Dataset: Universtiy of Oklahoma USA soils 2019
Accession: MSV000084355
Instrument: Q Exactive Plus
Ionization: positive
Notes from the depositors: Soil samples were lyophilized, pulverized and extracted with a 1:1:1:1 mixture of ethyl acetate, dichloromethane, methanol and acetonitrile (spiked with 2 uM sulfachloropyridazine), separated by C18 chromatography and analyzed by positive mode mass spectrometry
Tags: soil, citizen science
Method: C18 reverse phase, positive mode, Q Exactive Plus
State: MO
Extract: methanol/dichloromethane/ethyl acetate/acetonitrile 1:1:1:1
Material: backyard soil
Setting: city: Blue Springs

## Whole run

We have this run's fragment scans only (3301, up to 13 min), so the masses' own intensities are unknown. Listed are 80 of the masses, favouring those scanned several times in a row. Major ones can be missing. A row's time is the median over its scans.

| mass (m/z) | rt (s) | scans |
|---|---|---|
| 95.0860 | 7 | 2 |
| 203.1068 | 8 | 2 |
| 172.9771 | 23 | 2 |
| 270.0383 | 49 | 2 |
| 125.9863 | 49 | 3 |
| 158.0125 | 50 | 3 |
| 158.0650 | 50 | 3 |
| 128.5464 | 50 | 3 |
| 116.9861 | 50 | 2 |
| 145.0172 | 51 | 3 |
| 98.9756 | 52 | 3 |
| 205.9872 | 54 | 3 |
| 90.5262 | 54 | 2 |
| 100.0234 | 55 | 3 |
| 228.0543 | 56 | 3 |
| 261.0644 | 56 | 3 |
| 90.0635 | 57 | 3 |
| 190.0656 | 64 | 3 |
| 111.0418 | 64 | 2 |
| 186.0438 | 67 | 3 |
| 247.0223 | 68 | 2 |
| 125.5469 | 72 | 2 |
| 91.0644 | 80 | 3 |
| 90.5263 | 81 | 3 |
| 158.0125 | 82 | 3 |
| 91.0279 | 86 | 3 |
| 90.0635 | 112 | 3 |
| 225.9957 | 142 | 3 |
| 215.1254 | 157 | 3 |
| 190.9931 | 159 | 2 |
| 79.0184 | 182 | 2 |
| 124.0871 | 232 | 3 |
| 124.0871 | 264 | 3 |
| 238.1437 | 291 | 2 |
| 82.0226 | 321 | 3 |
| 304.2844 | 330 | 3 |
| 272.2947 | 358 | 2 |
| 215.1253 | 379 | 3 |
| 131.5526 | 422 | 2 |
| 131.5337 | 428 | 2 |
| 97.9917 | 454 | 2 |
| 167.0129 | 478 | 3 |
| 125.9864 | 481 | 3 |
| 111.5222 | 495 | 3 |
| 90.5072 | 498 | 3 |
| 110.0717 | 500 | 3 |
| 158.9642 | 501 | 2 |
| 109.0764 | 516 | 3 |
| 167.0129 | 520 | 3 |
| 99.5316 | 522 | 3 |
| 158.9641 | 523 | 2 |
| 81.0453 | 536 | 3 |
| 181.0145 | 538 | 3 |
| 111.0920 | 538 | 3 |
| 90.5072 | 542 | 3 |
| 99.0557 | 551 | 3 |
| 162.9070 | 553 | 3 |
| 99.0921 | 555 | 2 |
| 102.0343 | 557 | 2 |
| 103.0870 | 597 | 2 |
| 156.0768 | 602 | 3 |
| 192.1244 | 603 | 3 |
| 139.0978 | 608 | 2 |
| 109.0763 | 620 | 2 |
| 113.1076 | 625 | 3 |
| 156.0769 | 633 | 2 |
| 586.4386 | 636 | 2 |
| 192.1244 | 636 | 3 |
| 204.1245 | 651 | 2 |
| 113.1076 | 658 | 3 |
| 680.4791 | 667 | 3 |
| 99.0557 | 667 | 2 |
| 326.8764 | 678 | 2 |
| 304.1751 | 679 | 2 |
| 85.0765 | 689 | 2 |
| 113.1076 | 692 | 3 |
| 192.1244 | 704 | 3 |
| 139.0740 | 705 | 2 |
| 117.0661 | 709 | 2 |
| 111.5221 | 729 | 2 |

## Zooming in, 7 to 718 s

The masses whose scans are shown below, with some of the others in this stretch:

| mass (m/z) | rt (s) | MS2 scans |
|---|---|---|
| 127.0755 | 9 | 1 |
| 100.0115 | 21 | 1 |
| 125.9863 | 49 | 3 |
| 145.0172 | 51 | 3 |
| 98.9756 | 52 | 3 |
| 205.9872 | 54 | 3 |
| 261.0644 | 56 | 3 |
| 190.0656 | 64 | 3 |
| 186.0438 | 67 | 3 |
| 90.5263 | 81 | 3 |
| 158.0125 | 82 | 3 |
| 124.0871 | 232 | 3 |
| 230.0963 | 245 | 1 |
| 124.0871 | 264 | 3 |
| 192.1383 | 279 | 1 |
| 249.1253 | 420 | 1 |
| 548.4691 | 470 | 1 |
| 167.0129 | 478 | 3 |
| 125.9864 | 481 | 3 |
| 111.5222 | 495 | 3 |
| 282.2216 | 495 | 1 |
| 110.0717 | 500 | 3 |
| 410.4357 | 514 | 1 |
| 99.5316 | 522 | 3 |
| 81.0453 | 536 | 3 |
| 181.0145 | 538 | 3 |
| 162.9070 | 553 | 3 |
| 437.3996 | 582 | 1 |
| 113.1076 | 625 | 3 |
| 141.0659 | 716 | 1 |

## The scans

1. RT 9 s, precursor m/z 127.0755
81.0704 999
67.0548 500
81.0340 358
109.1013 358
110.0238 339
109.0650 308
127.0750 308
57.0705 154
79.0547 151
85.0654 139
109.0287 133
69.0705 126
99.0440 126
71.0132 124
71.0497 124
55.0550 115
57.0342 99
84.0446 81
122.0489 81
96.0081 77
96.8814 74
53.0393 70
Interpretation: Likely formula C7H10O2 ([M+H]+, ion C7H11O2+).
Annotated peaks:
- 127.0750 C7H11O2+ (precursor)
- 109.0650 C7H9O+ (loss of H2O)
- 99.0440 C5H7O2+ (loss of C2H4)
- 85.0654 C5H9O+ (loss of C2H2O)
- 81.0704 C6H9+ (loss of CH2O2)
- 81.0340 C5H5O+ (loss of C2H6O)
- 79.0547 C6H7+ (loss of CH4O2)
- 71.0497 C4H7O+ (loss of C3H4O)
- 71.0132 C3H3O2+ (loss of C4H8)
- 69.0705 C5H9+ (loss of C2H2O2)
- 67.0548 C5H7+ (loss of C2H4O2)
- 57.0705 C4H9+ (loss of C3H2O2)
- 57.0342 C3H5O+ (loss of C4H6O)
- 55.0550 C4H7+ (loss of C3H4O2)
- 53.0393 C4H5+ (loss of C3H6O2)

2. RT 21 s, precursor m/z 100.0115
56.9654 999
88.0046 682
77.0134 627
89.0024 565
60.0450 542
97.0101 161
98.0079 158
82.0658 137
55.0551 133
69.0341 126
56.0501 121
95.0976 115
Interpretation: No confident match or formula.

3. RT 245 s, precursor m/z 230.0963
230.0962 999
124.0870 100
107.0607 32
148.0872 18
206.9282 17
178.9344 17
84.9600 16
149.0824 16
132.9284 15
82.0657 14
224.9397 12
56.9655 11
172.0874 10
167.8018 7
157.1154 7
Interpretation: Formula candidates: C9H16N3O2S+, score 0.09. Low-mass fragments fit 124.0870 C6H10N3+, 107.0607 C6H7N2+, 82.0657 C5H8N+.

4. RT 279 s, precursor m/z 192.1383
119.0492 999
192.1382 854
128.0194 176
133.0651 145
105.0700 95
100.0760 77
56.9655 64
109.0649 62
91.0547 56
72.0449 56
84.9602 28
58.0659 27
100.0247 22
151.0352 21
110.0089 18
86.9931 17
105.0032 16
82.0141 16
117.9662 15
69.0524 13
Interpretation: Composition C12H18NO+; not identified further. Class: Benzene and substituted derivatives.
Annotated peaks:
- 192.1382 C12H18NO+ (precursor)
- 133.0651 C9H9O+ (loss of C3H9N)
- 119.0492 C8H7O+ (loss of C4H11N)
- 109.0649 C7H9O+ (loss of C5H9N)
- 105.0700 C8H9+ (loss of C4H9NO)
- 100.0760 C5H10NO+ (loss of C7H8)
- 91.0547 C7H7+
- 72.0449 C3H6NO+

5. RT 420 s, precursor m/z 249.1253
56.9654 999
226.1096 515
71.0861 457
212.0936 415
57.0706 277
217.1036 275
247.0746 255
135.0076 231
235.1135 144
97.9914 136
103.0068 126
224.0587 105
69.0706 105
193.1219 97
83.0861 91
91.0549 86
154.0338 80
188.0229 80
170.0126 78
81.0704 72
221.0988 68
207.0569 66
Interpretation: Low-mass fragments fit 91.0549 C7H7+, 83.0861 C6H11+, 81.0704 C6H9+, 71.0861 C5H11+, 69.0706 C5H9+, 57.0706 C4H9+.

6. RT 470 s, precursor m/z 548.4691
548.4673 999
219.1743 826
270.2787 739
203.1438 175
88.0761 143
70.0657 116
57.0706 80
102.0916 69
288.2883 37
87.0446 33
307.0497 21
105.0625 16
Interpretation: Formula candidates: C34H62NO4+, score 0.73. Assuming C34H62NO4+: peaks explained: 270.2787 C17H36NO+, 219.1743 C15H23O+, 203.1438 C14H19O+, 57.0706 C4H9+.

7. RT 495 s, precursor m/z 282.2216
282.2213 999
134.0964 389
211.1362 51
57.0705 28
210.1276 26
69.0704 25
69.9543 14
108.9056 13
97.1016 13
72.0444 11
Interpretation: [M+H]+ of C20H27N; best candidate, uncertain: N-phenyl-4-(2,4,4-trimethylpentan-2-yl)aniline, CC(C)(C)CC(C)(C)c1ccc(Nc2ccccc2)cc1. Class: Benzene and substituted derivatives.
Ranked candidates for C20H27N [M+H]+:
- N-phenyl-4-(2,4,4-trimethylpentan-2-yl)aniline, CC(C)(C)CC(C)(C)c1ccc(Nc2ccccc2)cc1 (0.55)
- DBDPA, CC(C)(C)c1ccc(Nc2ccc(C(C)(C)C)cc2)cc1 (0.10)
- 4-(2-methylheptan-2-yl)-N-phenylaniline, CCCCCC(C)(C)c1ccc(Nc2ccccc2)cc1 (0.06)
- none of these (0.29)
Annotated peaks:
- 282.2213 C20H28N+ (precursor)
- 211.1362 C15H17N+•
- 210.1276 C15H16N+ (loss of C5H12)
- 134.0964 C9H12N+
- 69.0704 C5H9+
- 57.0705 C4H9+

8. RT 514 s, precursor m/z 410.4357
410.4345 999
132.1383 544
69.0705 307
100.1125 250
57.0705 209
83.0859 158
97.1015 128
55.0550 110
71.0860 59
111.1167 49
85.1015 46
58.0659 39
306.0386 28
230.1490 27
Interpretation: Likely formula C27H55NO ([M+H]+, ion C27H56NO+).
Annotated peaks:
- 410.4345 C27H56NO+ (precursor)
- 132.1383 C7H18NO+
- 111.1167 C8H15+
- 100.1125 C6H14N+
- 97.1015 C7H13+
- 85.1015 C6H13+
- 83.0859 C6H11+
- 71.0860 C5H11+
- 69.0705 C5H9+
- 58.0659 C3H8N+
- 57.0705 C4H9+
- 55.0550 C4H7+

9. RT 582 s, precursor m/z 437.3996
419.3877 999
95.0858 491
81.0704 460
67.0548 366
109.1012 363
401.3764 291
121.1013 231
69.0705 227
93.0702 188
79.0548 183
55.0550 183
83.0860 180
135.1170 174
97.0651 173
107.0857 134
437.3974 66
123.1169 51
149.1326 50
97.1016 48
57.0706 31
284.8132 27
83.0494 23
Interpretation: Composition C28H53O3+; not identified further. Class: Fatty Acyls.
Annotated peaks:
- 437.3974 C28H53O3+ (precursor)
- 419.3877 C28H51O2+ (loss of H2O)
- 401.3764 C28H49O+ (loss of 2 H2O)
- 149.1326 C11H17+
- 135.1170 C10H15+
- 123.1169 C9H15+
- 121.1013 C9H13+
- 109.1012 C8H13+
- 107.0857 C8H11+
- 97.1016 C7H13+
- 97.0651 C6H9O+
- 95.0858 C7H11+
- 93.0702 C7H9+
- 83.0860 C6H11+
- 81.0704 C6H9+
- 79.0548 C6H7+
- 69.0705 C5H9+
- 67.0548 C5H7+
- 55.0550 C4H7+

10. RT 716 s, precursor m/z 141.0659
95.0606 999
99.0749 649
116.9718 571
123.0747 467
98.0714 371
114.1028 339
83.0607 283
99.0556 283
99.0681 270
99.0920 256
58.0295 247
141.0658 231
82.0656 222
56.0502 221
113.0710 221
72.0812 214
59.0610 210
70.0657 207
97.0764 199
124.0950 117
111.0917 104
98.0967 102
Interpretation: Likely formula C6H8N2O2 ([M+H]+, ion C6H9N2O2+).
Annotated peaks:
- 141.0658 C6H9N2O2+ (precursor)
- 113.0710 C5H9N2O+ (loss of CO)
- 99.0556 C4H7N2O+ (loss of C2H2O)
- 97.0764 C5H9N2+ (loss of CO2)
- 95.0606 C5H7N2+ (loss of CH2O2)
- 83.0607 C4H7N2+ (loss of C2H2O2)
- 82.0656 C5H8N+ (loss of CHNO2)
- 70.0657 C4H8N+ (loss of C2HNO2)
- 59.0610 C2H7N2+ (loss of C4H2O2)
- 58.0295 C2H4NO+ (loss of C4H5NO)
- 56.0502 C3H6N+ (loss of C3H3NO2)

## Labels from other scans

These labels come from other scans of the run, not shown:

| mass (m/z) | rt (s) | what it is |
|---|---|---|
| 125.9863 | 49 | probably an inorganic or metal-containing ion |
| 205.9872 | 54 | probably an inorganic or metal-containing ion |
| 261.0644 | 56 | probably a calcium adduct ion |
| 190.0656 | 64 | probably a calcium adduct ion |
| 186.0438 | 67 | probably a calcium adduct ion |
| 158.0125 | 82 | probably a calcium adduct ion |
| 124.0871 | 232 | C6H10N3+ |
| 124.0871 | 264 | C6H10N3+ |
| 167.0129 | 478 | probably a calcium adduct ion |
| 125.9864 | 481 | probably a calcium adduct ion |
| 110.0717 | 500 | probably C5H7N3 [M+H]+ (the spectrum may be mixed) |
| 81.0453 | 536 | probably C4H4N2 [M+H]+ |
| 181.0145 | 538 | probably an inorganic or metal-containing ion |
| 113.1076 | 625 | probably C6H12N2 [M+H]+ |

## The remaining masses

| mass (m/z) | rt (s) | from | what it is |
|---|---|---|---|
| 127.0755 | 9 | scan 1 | probably C7H10O2 [M+H]+ |
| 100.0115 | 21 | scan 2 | unknown |
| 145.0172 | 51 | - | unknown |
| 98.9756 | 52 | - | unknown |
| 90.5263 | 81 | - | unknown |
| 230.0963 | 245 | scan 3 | unknown |
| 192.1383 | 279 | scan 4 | C12H18NO+ |
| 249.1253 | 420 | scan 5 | unknown |
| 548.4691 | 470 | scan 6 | unknown |
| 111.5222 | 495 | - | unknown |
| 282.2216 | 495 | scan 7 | tentatively N-phenyl-4-(2,4,4-trimethylpentan-2-yl)aniline, C20H27N [M+H]+, usually a lab contaminant |
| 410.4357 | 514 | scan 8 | probably C27H55NO [M+H]+ |
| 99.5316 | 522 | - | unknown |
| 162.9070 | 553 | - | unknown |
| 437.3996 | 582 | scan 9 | C28H53O3+ |
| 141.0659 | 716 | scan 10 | probably C6H8N2O2 [M+H]+ |